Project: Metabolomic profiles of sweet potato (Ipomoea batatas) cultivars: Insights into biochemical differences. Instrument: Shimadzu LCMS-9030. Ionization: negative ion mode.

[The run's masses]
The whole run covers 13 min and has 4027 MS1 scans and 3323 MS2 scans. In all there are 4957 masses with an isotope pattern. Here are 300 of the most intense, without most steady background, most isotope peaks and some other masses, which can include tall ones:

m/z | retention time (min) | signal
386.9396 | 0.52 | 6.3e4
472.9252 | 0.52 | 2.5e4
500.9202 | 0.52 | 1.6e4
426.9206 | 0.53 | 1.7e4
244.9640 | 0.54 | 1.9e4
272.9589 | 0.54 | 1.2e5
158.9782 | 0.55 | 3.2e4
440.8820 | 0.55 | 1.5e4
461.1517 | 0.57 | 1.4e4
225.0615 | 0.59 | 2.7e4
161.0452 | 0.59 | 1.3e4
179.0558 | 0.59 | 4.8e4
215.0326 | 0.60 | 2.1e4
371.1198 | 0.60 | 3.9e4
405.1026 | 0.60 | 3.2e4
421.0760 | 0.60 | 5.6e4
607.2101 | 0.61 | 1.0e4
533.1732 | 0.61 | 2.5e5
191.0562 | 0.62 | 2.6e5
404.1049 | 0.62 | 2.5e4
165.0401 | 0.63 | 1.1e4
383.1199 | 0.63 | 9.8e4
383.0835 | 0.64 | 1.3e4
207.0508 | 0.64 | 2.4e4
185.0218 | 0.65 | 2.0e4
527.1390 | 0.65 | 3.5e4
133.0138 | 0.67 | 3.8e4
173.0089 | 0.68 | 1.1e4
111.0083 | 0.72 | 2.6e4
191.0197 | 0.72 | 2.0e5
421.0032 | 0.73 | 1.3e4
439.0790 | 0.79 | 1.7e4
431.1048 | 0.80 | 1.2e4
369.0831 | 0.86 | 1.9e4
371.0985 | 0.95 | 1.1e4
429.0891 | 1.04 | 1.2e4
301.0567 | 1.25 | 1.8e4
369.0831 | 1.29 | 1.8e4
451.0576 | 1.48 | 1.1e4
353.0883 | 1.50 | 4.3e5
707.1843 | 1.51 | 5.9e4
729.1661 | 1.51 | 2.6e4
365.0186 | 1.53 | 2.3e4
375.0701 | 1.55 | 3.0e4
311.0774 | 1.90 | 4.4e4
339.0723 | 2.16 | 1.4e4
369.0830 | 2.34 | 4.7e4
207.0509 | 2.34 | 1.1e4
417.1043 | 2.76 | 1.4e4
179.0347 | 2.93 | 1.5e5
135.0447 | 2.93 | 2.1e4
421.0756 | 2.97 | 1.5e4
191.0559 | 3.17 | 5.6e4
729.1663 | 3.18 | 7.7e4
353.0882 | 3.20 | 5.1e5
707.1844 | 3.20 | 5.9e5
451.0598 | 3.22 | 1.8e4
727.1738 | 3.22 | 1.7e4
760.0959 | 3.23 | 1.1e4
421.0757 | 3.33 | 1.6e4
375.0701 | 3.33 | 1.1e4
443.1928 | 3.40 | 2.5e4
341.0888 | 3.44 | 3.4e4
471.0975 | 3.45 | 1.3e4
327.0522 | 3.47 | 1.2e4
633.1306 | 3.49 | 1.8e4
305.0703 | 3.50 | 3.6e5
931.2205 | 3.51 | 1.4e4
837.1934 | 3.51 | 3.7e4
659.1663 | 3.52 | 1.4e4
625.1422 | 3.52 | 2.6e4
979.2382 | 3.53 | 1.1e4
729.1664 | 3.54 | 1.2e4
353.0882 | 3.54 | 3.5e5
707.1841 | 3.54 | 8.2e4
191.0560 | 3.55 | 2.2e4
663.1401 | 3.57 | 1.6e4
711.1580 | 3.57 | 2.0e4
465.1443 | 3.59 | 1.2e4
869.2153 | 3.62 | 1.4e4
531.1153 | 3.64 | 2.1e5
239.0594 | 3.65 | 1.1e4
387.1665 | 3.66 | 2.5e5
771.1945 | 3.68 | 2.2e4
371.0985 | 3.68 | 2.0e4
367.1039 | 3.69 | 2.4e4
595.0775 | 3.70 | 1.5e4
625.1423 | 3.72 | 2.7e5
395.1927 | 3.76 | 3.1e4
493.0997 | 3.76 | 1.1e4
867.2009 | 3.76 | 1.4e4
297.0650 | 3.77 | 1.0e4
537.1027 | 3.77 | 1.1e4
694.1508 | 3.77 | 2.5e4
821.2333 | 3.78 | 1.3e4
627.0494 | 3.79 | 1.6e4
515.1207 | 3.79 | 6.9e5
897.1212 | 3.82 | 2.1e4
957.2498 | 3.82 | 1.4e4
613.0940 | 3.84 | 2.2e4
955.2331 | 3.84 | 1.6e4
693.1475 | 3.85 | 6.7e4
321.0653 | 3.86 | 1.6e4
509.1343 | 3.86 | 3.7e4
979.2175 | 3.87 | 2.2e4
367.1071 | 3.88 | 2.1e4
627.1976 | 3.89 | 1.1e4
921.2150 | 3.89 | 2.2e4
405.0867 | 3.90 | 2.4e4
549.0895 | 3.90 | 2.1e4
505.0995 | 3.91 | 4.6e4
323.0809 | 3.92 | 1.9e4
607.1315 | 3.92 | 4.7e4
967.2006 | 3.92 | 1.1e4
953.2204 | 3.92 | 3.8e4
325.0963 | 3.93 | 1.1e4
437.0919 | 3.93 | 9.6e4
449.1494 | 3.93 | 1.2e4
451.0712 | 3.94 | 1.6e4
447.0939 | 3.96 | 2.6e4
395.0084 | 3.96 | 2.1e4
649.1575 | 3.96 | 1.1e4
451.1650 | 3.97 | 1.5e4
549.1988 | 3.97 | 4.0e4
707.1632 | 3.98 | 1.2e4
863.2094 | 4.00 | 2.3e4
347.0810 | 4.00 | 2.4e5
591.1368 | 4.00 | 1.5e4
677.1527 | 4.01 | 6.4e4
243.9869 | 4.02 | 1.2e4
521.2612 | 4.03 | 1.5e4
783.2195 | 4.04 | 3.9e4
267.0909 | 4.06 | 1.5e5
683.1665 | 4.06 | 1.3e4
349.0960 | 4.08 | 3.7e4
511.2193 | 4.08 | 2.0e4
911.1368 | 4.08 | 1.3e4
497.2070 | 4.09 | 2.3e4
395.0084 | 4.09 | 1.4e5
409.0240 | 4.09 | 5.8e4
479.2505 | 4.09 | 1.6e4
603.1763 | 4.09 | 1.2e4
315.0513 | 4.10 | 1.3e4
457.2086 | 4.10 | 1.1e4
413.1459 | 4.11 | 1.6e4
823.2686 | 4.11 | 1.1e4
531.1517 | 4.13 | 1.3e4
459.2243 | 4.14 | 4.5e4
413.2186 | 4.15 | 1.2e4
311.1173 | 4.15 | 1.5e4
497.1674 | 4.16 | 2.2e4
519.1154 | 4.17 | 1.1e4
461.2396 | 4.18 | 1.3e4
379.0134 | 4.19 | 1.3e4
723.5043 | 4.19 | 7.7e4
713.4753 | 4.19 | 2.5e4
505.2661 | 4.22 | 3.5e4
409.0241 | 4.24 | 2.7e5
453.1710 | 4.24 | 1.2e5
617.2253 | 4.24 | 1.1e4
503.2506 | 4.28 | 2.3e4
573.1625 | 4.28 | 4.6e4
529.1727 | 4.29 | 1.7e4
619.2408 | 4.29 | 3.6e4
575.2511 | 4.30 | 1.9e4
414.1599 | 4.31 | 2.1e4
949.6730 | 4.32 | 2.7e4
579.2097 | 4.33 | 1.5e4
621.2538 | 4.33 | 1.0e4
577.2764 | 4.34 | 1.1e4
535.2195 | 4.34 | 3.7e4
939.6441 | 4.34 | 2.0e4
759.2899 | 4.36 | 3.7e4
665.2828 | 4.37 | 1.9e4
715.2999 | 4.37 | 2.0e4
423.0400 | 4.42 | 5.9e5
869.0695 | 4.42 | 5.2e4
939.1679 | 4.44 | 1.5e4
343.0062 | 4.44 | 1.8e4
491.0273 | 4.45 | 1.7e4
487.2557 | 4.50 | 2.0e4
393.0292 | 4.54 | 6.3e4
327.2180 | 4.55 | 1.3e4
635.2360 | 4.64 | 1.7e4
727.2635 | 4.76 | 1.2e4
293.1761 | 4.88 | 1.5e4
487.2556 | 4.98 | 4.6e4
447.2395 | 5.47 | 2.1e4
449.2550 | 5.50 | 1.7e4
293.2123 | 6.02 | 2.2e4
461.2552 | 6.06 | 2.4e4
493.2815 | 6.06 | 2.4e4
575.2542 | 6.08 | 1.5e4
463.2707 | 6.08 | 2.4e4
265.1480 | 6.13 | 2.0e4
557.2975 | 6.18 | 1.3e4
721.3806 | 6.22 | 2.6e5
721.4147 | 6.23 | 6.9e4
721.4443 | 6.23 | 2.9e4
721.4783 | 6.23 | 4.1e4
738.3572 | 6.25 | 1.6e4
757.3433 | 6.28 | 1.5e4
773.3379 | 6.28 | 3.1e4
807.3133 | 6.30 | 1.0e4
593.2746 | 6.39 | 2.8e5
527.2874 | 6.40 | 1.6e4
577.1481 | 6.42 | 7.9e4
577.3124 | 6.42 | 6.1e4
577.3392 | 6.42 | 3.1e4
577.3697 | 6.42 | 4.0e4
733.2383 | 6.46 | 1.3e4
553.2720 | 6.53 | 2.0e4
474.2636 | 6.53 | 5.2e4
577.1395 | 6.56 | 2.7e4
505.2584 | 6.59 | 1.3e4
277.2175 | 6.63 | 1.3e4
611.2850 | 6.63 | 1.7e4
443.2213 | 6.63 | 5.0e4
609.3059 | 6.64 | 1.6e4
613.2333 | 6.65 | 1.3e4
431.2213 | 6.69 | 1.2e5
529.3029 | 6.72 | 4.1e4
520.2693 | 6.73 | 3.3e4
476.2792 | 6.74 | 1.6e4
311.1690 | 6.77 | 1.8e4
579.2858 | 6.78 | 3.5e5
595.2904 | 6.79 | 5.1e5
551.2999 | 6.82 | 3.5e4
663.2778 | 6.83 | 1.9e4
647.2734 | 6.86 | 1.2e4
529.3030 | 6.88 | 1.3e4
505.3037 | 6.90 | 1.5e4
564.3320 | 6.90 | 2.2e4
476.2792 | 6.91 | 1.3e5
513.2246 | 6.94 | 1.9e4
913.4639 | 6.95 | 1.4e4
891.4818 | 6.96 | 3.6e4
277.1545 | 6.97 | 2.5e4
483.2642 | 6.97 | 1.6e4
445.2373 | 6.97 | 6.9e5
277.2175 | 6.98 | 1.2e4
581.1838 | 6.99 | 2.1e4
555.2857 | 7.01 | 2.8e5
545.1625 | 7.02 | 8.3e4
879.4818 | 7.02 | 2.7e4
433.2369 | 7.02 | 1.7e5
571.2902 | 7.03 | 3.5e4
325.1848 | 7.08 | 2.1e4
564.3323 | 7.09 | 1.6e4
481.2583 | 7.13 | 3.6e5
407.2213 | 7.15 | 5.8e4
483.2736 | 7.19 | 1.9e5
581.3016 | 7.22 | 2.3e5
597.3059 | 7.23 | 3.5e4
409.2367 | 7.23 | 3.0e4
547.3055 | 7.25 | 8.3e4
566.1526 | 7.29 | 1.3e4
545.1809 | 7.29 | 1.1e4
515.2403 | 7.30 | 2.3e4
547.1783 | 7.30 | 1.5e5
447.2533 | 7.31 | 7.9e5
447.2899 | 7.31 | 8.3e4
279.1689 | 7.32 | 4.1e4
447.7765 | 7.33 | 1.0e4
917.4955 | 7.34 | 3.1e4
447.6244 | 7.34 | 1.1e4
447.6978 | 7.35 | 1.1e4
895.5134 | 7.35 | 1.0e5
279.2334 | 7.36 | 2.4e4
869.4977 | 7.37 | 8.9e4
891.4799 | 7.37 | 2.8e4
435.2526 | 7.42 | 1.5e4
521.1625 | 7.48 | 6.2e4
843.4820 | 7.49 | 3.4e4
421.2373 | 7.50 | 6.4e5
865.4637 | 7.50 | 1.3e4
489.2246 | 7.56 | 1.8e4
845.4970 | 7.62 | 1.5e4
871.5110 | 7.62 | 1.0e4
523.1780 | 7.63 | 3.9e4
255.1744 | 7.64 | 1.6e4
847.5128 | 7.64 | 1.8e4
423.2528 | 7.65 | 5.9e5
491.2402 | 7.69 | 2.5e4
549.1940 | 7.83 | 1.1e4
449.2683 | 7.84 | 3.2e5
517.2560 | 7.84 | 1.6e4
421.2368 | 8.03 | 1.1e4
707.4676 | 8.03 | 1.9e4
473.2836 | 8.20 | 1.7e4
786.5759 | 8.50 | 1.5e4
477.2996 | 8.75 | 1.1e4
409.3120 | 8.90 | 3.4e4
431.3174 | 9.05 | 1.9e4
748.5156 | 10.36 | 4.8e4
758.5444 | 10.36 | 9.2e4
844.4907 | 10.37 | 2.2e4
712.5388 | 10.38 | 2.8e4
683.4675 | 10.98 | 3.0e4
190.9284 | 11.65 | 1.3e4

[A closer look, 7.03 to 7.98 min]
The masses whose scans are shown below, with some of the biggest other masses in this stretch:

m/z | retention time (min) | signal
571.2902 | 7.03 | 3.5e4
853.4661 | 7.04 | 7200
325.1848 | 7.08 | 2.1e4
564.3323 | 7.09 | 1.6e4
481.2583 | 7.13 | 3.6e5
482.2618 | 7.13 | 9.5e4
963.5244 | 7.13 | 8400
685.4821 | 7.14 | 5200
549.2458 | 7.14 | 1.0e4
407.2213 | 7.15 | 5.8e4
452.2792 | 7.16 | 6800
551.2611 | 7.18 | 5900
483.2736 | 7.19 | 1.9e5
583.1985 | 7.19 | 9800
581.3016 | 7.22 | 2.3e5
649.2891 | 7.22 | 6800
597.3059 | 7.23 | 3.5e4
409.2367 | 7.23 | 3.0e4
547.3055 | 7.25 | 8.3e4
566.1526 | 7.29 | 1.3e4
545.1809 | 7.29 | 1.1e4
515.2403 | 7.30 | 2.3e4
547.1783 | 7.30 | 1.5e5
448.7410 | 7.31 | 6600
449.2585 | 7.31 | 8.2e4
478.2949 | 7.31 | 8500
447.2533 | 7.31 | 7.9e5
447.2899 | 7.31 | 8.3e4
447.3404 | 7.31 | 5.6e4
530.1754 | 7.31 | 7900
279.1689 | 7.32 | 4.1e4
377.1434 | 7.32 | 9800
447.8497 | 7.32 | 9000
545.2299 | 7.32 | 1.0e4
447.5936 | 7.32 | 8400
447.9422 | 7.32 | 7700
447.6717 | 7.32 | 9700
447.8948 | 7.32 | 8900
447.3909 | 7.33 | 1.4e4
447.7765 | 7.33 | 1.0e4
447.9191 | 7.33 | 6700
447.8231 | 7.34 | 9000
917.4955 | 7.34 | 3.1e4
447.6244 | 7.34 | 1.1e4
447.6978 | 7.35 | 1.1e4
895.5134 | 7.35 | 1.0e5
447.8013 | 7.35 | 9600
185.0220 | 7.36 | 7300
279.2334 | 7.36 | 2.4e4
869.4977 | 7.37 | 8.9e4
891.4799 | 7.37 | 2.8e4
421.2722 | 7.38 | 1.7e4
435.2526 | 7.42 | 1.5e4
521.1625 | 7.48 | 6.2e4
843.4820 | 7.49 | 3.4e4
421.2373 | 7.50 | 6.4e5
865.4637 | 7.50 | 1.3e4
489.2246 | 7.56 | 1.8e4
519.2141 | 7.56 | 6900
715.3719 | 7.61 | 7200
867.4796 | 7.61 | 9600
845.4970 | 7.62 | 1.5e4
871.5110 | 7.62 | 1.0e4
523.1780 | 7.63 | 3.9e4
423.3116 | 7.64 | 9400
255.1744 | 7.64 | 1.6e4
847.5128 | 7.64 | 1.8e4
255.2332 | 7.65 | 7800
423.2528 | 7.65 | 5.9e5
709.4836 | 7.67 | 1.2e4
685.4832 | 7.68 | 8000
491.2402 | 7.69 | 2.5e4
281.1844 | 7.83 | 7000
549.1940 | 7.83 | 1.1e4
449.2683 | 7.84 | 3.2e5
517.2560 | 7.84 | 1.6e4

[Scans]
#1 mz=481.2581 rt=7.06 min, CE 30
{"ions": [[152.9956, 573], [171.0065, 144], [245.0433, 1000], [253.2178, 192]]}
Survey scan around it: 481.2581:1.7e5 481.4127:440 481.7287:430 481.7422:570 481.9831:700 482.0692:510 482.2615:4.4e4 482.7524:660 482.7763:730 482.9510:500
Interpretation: Level 3: LPG 16:1 | C22H43O9P | [M-H]-. The chain is known only by its carbons and double bonds.
Peak formulas, by exact mass:
- 152.9956 C3H6O5P-
- 171.0065 C3H8O6P-
- 245.0433 C6H14O8P-
- 253.2178 C16H29O2-

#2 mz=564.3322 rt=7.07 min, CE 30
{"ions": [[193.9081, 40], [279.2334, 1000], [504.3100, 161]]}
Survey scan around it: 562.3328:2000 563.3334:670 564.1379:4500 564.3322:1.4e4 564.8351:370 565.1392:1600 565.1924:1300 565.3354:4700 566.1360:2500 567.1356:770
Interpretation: Level 3: LPC 18:2 | C26H50NO7P | [M+HCOO]-.
Peak formulas, by exact mass:
- 279.2334 C18H31O2-
- 504.3100 C25H47NO7P-

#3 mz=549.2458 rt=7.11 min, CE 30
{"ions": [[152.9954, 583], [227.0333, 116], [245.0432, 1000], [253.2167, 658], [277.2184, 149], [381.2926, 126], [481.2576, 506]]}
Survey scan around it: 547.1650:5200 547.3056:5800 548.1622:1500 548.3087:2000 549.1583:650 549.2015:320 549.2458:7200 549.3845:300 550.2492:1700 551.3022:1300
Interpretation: Appears at about the same time as scan 1, and together they fit one molecule, C22H43O9P, as [M-H]- there and [M-H+HCOONa]- here. Probably LPG 16:1, C22H43O9P, as [M-H+HCOONa]-. This ion alone may not settle the call. (p = 0.86).
Peak formulas, by exact mass:
- 253.2167 C16H29O2-
- 277.2184 C18H29O2-
- 481.2576 C22H42O9P-

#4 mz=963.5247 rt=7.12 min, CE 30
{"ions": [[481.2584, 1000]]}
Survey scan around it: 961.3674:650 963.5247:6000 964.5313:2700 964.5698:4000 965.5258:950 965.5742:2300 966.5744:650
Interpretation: Appears at about the same time as scan 1, and the two masses fit one molecule, C22H43O9P, as [M-H]- there and [2M-H]- here. The ion is then C44H85O18P2-.

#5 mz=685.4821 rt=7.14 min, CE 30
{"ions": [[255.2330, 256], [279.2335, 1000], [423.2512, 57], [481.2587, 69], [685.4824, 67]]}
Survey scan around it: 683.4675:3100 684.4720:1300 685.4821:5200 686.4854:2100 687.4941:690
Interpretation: Likely formula C38H71O8P ([M-H]-, ion C38H70O8P-). (p = 0.98). Likely class: Glycerophospholipids.
Chance of each structure for C38H71O8P [M-H]-:
- 0.13 CCCCCC=CCC=CCCCCCCCC(=O)OCC(COP(=O)(O)OC)OC(=O)CCCCCCCCCCCCCCC (in silico)
- 0.11 CCCCCCC=CCCCCCCCC(=O)OCC(COP(=O)(O)OC)OC(=O)CCCCCCCC=CCCCCCCCC
- 0.04 CCCCCCCC=CCCCCCCCC(=O)OCC(COP(=O)(O)OC)OC(=O)CCCCCCCC=CCCCCCCC
- 0.72 something else
Peak formulas, by exact mass:
- 255.2330 C16H31O2-
- 279.2335 C18H31O2-
- 423.2512 C20H40O7P-
- 685.4824 C38H70O8P- precursor

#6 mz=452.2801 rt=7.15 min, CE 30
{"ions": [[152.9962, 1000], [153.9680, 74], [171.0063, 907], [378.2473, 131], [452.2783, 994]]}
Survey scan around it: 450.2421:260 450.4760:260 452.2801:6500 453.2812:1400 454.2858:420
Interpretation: Likely formula C21H44NO7P ([M-H]-, ion C21H43NO7P-). (p = 0.98). Likely class: Glycerophospholipids.
Chance of each structure for C21H44NO7P [M-H]-:
- 0.36 GPNAE 16:0, CCCCCCCCCCCCCCCC(=O)NCCOP(=O)(O)OCC(O)CO
- 0.20 CCCCCCCCCCCCCCCC(=O)C(CN)OP(=O)(O)OCC(O)CO
- 0.44 something else
Peak formulas, by exact mass:
- 152.9962 C3H6O5P-
- 171.0063 C3H8O6P-
- 452.2783 C21H43NO7P- precursor

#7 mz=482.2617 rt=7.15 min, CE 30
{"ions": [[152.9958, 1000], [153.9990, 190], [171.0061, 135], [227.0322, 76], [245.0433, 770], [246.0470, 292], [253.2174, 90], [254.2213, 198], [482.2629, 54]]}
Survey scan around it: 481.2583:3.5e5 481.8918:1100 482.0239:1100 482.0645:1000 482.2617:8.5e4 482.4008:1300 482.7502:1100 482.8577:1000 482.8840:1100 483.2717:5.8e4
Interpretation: Probably LPG 16:1, C22H43O9P, as [M-H]-. The selected precursor is its M+1 isotope peak. (p = 0.73)

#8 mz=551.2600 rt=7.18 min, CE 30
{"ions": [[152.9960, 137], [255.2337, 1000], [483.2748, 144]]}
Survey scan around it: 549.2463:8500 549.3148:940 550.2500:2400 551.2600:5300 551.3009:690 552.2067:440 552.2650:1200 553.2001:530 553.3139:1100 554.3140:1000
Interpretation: Probably LPG 16:0, C22H45O9P, as [M-H+HCOONa]-. This ion alone may not settle the call. (p = 0.75).
Peak formulas, by exact mass:
- 255.2337 C16H31O2-

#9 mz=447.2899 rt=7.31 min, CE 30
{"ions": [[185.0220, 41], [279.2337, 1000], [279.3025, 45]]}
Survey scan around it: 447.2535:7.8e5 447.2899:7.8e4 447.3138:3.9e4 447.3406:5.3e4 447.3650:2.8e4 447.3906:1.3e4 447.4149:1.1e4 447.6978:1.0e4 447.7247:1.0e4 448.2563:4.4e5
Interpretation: Ranked ion formulas (unconfirmed): C23H44O6P- 0.56. Top candidate: [M-H]- of C23H45O6P. Assuming C23H44O6P-: fragments: 279.2337 C18H31O2-, 185.0220 C4H10O6P-. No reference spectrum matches. The spectrum may be mixed.

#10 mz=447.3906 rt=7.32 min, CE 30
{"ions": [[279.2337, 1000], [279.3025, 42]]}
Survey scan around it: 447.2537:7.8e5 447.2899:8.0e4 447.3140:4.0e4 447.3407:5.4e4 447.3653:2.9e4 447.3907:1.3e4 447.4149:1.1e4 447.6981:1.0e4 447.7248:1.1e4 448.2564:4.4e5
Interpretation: Likely multiply charged ion. This ion alone may not settle the call. (p = 0.90) The spectrum may be mixed.

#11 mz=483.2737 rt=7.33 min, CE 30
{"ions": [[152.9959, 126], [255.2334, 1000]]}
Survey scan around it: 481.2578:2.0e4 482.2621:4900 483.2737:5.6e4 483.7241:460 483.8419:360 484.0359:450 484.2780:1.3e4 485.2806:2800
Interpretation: Comes out with scan 8, and the two masses fit one molecule, C22H45O9P, as [M-H+HCOONa]- there and [M-H]- here. A weak lead: LPG 16:0, C22H45O9P, [M-H]-. (p = 0.65).
Peak formulas, by exact mass:
- 152.9959 C3H6O5P-
- 255.2334 C16H31O2-

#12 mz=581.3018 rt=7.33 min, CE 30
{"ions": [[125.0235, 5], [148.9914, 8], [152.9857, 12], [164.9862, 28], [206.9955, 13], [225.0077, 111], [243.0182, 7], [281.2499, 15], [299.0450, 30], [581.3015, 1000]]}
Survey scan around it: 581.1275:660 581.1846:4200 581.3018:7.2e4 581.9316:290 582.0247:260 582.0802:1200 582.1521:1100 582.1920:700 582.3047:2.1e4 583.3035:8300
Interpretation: A weak lead: SQMG 18:1, C27H50O11S, [M-H]-. (p = 0.59).
Peak formulas, by exact mass:
- 125.0235 C6H5O3-
- 148.9914 C4H5O4S-
- 152.9857 C3H5O5S-
- 164.9862 C4H5O5S-
- 225.0077 C6H9O7S-
- 243.0182 C6H11O8S-
- 299.0450 C9H15O9S-
- 581.3015 C27H49O11S- precursor

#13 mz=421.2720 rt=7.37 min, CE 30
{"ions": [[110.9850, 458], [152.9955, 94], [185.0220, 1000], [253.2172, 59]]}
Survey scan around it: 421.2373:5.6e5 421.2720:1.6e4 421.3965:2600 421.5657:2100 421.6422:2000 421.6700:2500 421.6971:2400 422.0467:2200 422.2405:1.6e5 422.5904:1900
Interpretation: Ranked ion formulas (unconfirmed): C21H42O6P- 0.57. Top candidate: [M-H]- of C21H43O6P. Assuming C21H42O6P-: assigned ions: 253.2172 C16H29O2-, 185.0220 C4H10O6P-, 152.9955 C3H6O5P-, 110.9850 CH4O4P-. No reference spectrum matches. The spectrum may be mixed.

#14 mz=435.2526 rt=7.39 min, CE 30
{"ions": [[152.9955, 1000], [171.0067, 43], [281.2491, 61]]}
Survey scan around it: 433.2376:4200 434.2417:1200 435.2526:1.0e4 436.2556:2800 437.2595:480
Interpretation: Likely formula C21H41O7P ([M-H]-, ion C21H40O7P-). (p = 0.99). Likely class: Glycerophospholipids.
Peak formulas, by exact mass:
- 152.9955 C3H6O5P-
- 171.0067 C3H8O6P-
- 281.2491 C18H33O2-

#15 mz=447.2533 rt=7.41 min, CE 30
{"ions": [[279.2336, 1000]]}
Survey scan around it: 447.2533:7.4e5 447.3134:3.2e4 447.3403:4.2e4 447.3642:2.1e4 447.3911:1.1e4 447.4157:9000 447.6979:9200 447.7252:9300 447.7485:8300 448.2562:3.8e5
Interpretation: [M-H]- of C22H41O7P; a weak lead is CCCCCC=CCC=CCCCCCCCC(=O)OCC(O)COP(=O)(O)OC or something close to it. (p = 0.56).
Peak formulas, by exact mass:
- 279.2336 C18H31O2-

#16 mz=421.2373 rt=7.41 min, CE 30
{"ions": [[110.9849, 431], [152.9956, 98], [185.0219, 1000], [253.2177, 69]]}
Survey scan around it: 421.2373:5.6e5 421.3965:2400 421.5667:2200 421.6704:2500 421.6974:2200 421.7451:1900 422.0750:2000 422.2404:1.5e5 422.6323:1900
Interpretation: Likely formula C20H39O7P ([M-H]-, ion C20H38O7P-). (p = 0.92). Likely class: Glycerophospholipids.
Chance of each structure for C20H39O7P [M-H]-:
- 0.17 CCCCCCC=CCCCCCCCC(=O)OCC(O)COP(=O)(O)OC (in silico)
- 0.83 something else
Peak formulas, by exact mass:
- 110.9849 CH4O4P-
- 152.9956 C3H6O5P-
- 185.0219 C4H10O6P-
- 253.2177 C16H29O2-

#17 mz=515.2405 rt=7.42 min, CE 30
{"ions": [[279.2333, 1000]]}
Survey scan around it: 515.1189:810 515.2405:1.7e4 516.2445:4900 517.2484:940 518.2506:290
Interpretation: Elutes with scan 15, and together they fit one molecule, C22H41O7P, as [M-H]- there and [M-H+HCOONa]- here. [M-H+HCOONa]- of C22H41O7P; a weak lead is CCCCCC=CCC=CCCCCCCCC(=O)OCC(O)COP(=O)(O)OC or something close to it. This ion alone may not settle the call. (p = 0.51).
Peak formulas, by exact mass:
- 279.2333 C18H31O2-

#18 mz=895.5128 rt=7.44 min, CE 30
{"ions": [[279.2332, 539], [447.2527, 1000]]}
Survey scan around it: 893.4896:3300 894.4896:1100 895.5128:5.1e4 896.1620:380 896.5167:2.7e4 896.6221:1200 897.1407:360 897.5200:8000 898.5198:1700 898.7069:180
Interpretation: Appears at about the same time as scan 15, and together they fit one molecule, C22H41O7P, as [M-H]- there and [2M-H]- here. The ion is then C44H81O14P2-.
Peak formulas, by exact mass:
- 279.2332 C18H31O2-

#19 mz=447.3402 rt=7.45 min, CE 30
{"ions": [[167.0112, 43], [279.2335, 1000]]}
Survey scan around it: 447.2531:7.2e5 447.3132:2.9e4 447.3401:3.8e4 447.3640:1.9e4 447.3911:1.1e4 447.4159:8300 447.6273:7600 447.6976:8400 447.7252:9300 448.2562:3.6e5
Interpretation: Ranked ion formulas (unconfirmed): C28H48O2P- 0.10. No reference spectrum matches. The spectrum may be mixed.

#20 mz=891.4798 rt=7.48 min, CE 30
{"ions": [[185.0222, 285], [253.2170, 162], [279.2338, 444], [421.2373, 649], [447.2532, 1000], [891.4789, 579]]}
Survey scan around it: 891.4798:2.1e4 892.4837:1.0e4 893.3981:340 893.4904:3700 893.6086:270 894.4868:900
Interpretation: Likely formula C22H39O7P ([2M-H]-, ion C44H77O14P2-). This ion alone may not settle the call. (p = 0.78).
Peak formulas, by exact mass:
- 185.0222 C4H10O6P-
- 253.2170 C16H29O2-
- 279.2338 C18H31O2-
- 891.4789 C44H77O14P2- precursor

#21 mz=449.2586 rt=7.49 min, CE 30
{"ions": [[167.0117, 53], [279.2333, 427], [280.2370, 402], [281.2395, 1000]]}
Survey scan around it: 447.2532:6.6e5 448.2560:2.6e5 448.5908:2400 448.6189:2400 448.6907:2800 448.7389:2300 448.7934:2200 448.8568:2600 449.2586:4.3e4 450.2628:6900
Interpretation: Likely formula C22H41O7P ([M-H]-, ion C22H40O7P-). The selected precursor is its M+2 isotope peak. (p = 0.80)

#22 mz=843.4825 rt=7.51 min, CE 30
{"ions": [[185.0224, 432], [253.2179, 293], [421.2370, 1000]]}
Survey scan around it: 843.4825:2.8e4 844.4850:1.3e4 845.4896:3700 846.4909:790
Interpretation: Comes out with scan 16, and the two masses fit one molecule, C20H39O7P, as [M-H]- there and [2M-H]- here. The ion is then C40H77O14P2-.
Peak formulas, by exact mass:
- 185.0224 C4H10O6P-
- 253.2179 C16H29O2-

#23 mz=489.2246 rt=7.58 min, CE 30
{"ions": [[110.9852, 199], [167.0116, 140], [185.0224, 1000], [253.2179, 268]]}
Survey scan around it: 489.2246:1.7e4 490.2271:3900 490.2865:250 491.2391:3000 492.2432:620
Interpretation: Elutes with scan 16, and the two masses fit one molecule, C20H39O7P, as [M-H]- there and [M-H+HCOONa]- here. That would make the ion C21H39NaO9P-.
Peak formulas, by exact mass:
- 253.2179 C16H29O2-

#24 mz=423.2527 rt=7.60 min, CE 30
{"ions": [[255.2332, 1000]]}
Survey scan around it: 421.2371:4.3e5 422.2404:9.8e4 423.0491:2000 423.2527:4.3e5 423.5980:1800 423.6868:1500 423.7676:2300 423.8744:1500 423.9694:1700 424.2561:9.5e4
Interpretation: [M-H]- of C20H41O7P; a weak lead is CCCCCCCCCCCCCCCC(=O)OCC(O)COP(=O)(O)OC or something close to it. (p = 0.55). Likely class: Glycerophospholipids.
Peak formulas, by exact mass:
- 255.2332 C16H31O2-

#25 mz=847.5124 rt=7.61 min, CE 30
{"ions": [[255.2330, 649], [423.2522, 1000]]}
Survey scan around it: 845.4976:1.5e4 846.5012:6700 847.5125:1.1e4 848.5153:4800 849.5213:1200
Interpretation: Comes out with scan 24, and together they fit one molecule, C20H41O7P, as [M-H]- there and [2M-H]- here. That would make the ion C40H81O14P2-.
Peak formulas, by exact mass:
- 255.2330 C16H31O2-

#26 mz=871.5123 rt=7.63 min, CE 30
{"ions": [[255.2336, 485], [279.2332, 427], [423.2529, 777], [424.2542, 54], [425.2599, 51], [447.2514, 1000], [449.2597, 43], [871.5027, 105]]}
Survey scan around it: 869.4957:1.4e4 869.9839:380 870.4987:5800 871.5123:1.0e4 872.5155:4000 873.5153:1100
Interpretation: Ion formula C42H81O14P2-; adduct and structure open. (p = 0.91). Likely class: Glycerophospholipids. This ion alone may not settle the call.
Peak formulas, by exact mass:
- 255.2336 C16H31O2-
- 279.2332 C18H31O2-
- 447.2514 C22H40O7P-
- 871.5027 C42H81O14P2- precursor

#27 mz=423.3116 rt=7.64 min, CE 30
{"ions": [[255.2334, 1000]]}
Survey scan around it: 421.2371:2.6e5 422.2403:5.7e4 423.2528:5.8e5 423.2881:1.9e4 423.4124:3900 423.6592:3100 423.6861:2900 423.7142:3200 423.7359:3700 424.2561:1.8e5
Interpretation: Best ion formula, uncertain: C25H43O5-. (p = 0.77) The spectrum may be mixed.
Peak formulas, by exact mass:
- 255.2334 C16H31O2-

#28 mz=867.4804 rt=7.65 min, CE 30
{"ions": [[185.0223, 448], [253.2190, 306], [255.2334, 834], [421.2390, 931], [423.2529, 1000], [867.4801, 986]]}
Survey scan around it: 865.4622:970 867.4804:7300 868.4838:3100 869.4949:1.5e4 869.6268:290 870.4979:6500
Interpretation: A weak lead: PI 34:3, C43H77O13P, [M+Cl]-. This ion alone may not settle the call. (p = 0.59).
Peak formulas, by exact mass:
- 255.2334 C16H31O2-
- 421.2390 C27H33O4-
- 867.4801 C43H77ClO13P- precursor

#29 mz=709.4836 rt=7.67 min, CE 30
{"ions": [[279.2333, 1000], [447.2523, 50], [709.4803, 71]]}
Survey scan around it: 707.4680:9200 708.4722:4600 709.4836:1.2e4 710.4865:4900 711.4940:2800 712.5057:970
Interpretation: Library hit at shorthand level: *OCC(COP(=O)(O)OC)O* with * = 2 chains, 36:4 in total | C40H71O8P | [M-H]-.
Peak formulas, by exact mass:
- 279.2333 C18H31O2-
- 447.2523 C22H40O7P-
- 709.4803 C40H70O8P- precursor

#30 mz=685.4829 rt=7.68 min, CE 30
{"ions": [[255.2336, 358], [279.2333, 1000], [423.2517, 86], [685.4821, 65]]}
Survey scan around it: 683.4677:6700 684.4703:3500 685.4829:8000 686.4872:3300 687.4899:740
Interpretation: [M-H]- of C38H71O8P: CCCCCC=CCC=CCCCCCCCC(=O)OC(COC(=O)CCCCCCCCCCCCCCC)COP(=O)(O)OC, or an isomer much like it. (p = 0.96). Likely class: Glycerophospholipids.
Chance of each structure for C38H71O8P [M-H]-:
- 0.16 CCCCCC=CCC=CCCCCCCCC(=O)OC(COC(=O)CCCCCCCCCCCCCCC)COP(=O)(O)OC
- 0.05 CCCCCCCC=CCCCCCCCC(=O)OCC(COP(=O)(O)OC)OC(=O)CCCCCCCC=CCCCCCCC
- 0.04 CCCCCCC=CCC=CCCCCCCCC(=O)OC(COC(=O)CCCCCCCCCCCCCC)COP(=O)(O)OC
- 0.03 CCCCCC=CCC=CCCCCCCCC(=O)OCC(COP(=O)(O)OC)OC(=O)CCCCCCCCCCCCCCC (in silico)
- 0.72 something else
Peak formulas, by exact mass:
- 255.2336 C16H31O2-
- 279.2333 C18H31O2-
- 423.2517 C20H40O7P-
- 685.4821 C38H70O8P- precursor

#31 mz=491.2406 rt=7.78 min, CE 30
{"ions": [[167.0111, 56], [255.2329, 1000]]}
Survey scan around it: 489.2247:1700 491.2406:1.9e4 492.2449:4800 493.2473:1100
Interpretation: Elutes with scan 24, and the two masses fit one molecule, C20H41O7P, as [M-H]- there and [M-H+HCOONa]- here. That would make the ion C21H41NaO9P-.
Peak formulas, by exact mass:
- 255.2329 C16H31O2-

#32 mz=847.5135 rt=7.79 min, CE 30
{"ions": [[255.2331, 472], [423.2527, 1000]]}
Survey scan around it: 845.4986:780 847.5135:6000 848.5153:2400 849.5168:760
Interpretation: Appears at about the same time as scan 24, and the two masses fit one molecule, C20H41O7P, as [M-H]- there and [2M-H]- here. So this ion is probably C40H81O14P2-.
Peak formulas, by exact mass:
- 255.2331 C16H31O2-

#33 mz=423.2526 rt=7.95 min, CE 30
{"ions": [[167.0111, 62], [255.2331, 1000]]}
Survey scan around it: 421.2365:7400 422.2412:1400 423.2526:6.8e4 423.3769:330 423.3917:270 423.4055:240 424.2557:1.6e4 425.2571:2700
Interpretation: [M-H]- of C20H41O7P; a weak lead is CCCCCCCCCCCCCCCC(=O)OCC(O)COP(=O)(O)OC or something close to it. (p = 0.56). Likely class: Glycerophospholipids.
Peak formulas, by exact mass:
- 167.0111 C4H8O5P-
- 255.2331 C16H31O2-

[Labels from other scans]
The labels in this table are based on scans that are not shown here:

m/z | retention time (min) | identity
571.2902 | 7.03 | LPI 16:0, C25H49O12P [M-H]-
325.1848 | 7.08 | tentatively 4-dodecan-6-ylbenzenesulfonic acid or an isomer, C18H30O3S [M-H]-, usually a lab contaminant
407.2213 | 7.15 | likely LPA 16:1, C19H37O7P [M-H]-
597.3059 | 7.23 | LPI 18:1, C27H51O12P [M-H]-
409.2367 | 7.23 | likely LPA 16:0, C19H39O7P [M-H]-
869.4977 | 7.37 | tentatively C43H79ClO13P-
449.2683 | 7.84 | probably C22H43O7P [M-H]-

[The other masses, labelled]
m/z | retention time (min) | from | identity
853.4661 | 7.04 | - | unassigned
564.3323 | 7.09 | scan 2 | LPC 18:2, C26H50NO7P [M+HCOO]-
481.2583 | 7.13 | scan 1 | LPG 16:1, C22H43O9P [M-H]-
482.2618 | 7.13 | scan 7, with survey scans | probably an isotope peak of 481.2583
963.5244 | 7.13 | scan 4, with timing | probably [2M-H]- of the molecule that gives 481.2583 (LPG 16:1)
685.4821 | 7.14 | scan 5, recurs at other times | probably C38H71O8P [M-H]- (perhaps background, or a peak's tail)
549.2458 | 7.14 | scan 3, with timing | probably [M-H+HCOONa]- of the molecule that gives 481.2583 (LPG 16:1)
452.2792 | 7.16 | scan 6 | probably C21H44NO7P [M-H]-
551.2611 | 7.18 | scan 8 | likely LPG 16:0, C22H45O9P [M-H+HCOONa]-
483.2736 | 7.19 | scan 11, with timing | probably [M-H]- of the molecule that gives 551.2611 (likely LPG 16:0)
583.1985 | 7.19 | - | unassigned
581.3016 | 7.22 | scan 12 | tentatively SQMG 18:1, C27H50O11S [M-H]-
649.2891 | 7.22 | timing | probably [M-H+HCOONa]- of the molecule that gives 581.3016 (tentatively SQMG 18:1)
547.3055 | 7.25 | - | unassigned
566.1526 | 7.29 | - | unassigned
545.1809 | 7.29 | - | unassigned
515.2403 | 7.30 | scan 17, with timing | probably [M-H+HCOONa]- of the molecule that gives 447.2533 (tentatively CCCCCC=CCC=CCCCCCCCC(=O)OCC(O)COP(=O)(O)OC or an isomer)
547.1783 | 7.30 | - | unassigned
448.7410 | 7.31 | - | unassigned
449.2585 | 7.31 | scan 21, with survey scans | probably an isotope peak of 447.2533
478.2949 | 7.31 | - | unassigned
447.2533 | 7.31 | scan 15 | tentatively CCCCCC=CCC=CCCCCCCCC(=O)OCC(O)COP(=O)(O)OC or an isomer, C22H41O7P [M-H]-
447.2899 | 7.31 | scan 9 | unassigned
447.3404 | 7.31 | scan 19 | unassigned
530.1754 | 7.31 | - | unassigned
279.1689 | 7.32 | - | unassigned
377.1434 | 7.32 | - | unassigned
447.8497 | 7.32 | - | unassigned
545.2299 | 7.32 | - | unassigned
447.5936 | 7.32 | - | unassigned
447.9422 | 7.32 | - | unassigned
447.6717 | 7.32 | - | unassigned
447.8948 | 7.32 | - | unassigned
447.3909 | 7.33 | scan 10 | probably a multiply charged ion
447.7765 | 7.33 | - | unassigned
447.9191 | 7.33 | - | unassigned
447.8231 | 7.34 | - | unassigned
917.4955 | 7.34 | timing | probably [2M+Na-2H]- of the molecule that gives 447.2533 (tentatively CCCCCC=CCC=CCCCCCCCC(=O)OCC(O)COP(=O)(O)OC or an isomer)
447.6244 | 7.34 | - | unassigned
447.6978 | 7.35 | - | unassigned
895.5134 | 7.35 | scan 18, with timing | probably [2M-H]- of the molecule that gives 447.2533 (tentatively CCCCCC=CCC=CCCCCCCCC(=O)OCC(O)COP(=O)(O)OC or an isomer)
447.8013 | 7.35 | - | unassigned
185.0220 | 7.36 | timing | probably an in-source fragment of the molecule that gives 891.4799 (C22H39O7P)
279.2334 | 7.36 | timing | probably an in-source fragment of the molecule that gives 447.2533 (tentatively CCCCCC=CCC=CCCCCCCCC(=O)OCC(O)COP(=O)(O)OC or an isomer)
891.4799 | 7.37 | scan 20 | probably C22H39O7P [2M-H]-
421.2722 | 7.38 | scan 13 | unassigned
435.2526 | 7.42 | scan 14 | probably C21H41O7P [M-H]-
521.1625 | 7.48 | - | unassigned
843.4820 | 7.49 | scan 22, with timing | probably [2M-H]- of the molecule that gives 421.2373 (C20H39O7P)
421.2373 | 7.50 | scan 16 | probably C20H39O7P [M-H]-
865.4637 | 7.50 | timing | probably [2M+Na-2H]- of the molecule that gives 421.2373 (C20H39O7P)
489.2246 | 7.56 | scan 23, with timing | probably [M-H+HCOONa]- of the molecule that gives 421.2373 (C20H39O7P)
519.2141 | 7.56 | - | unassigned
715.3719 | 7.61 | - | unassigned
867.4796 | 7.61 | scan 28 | tentatively PI 34:3, C43H77O13P [M+Cl]-
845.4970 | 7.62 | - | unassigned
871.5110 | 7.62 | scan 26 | probably C42H81O14P2-
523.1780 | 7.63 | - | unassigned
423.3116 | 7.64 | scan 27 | tentatively C25H43O5- (the spectrum may be mixed)
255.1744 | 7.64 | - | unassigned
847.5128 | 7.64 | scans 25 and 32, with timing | probably [2M-H]- of the molecule that gives 423.2528 (tentatively CCCCCCCCCCCCCCCC(=O)OCC(O)COP(=O)(O)OC or an isomer)
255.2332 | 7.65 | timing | probably an in-source fragment of the molecule that gives 423.2528 (tentatively CCCCCCCCCCCCCCCC(=O)OCC(O)COP(=O)(O)OC or an isomer)
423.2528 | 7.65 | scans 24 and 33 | tentatively CCCCCCCCCCCCCCCC(=O)OCC(O)COP(=O)(O)OC or an isomer, C20H41O7P [M-H]-
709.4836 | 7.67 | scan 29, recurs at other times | probably C40H71O8P [M-H]- (perhaps background, or a peak's tail)
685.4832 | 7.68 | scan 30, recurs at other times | CCCCCC=CCC=CCCCCCCCC(=O)OC(COC(=O)CCCCCCCCCCCCCCC)COP(=O)(O)OC or an isomer, C38H71O8P [M-H]- (perhaps background, or a peak's tail)
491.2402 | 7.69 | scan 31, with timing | probably [M-H+HCOONa]- of the molecule that gives 423.2528 (tentatively CCCCCCCCCCCCCCCC(=O)OCC(O)COP(=O)(O)OC or an isomer)
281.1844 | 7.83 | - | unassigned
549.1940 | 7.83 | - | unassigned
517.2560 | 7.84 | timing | probably [M-H+HCOONa]- of the molecule that gives 449.2683 (C22H43O7P)

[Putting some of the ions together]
- At 7.13 min, 3 masses probably come from one molecule, LPG 16:1 (C22H43O9P): 481.2583 [M-H]-, 549.2458 [M-H+HCOONa]- and 963.5244 [2M-H]-.
- At 7.18 min, 2 masses probably come from one molecule, likely LPG 16:0 (C22H45O9P): 551.2611 [M-H+HCOONa]- and 483.2736 [M-H]-.
- At 7.22 min, 2 masses probably come from one molecule, tentatively SQMG 18:1 (C27H50O11S): 581.3016 [M-H]- and 649.2891 [M-H+HCOONa]-.
- At 7.31 min, 5 masses probably come from one molecule, tentatively CCCCCC=CCC=CCCCCCCCC(=O)OCC(O)COP(=O)(O)OC or an isomer (C22H41O7P): 447.2533 [M-H]-, 515.2403 [M-H+HCOONa]-, 895.5134 [2M-H]-, 917.4955 [2M+Na-2H]- and 279.2334 fragment.
- At 7.37 min, 2 masses probably come from one molecule, C22H39O7P: 891.4799 [2M-H]- and 185.0220 fragment.
- At 7.50 min, 4 masses probably come from one molecule, C20H39O7P: 421.2373 [M-H]-, 489.2246 [M-H+HCOONa]-, 843.4820 [2M-H]- and 865.4637 [2M+Na-2H]-.
- At 7.65 min, 4 masses probably come from one molecule, tentatively CCCCCCCCCCCCCCCC(=O)OCC(O)COP(=O)(O)OC or an isomer (C20H41O7P): 423.2528 [M-H]-, 491.2402 [M-H+HCOONa]-, 847.5128 [2M-H]- and 255.2332 fragment.
- At 7.84 min, 2 masses probably come from one molecule, C22H43O7P: 449.2683 [M-H]- and 517.2560 [M-H+HCOONa]-.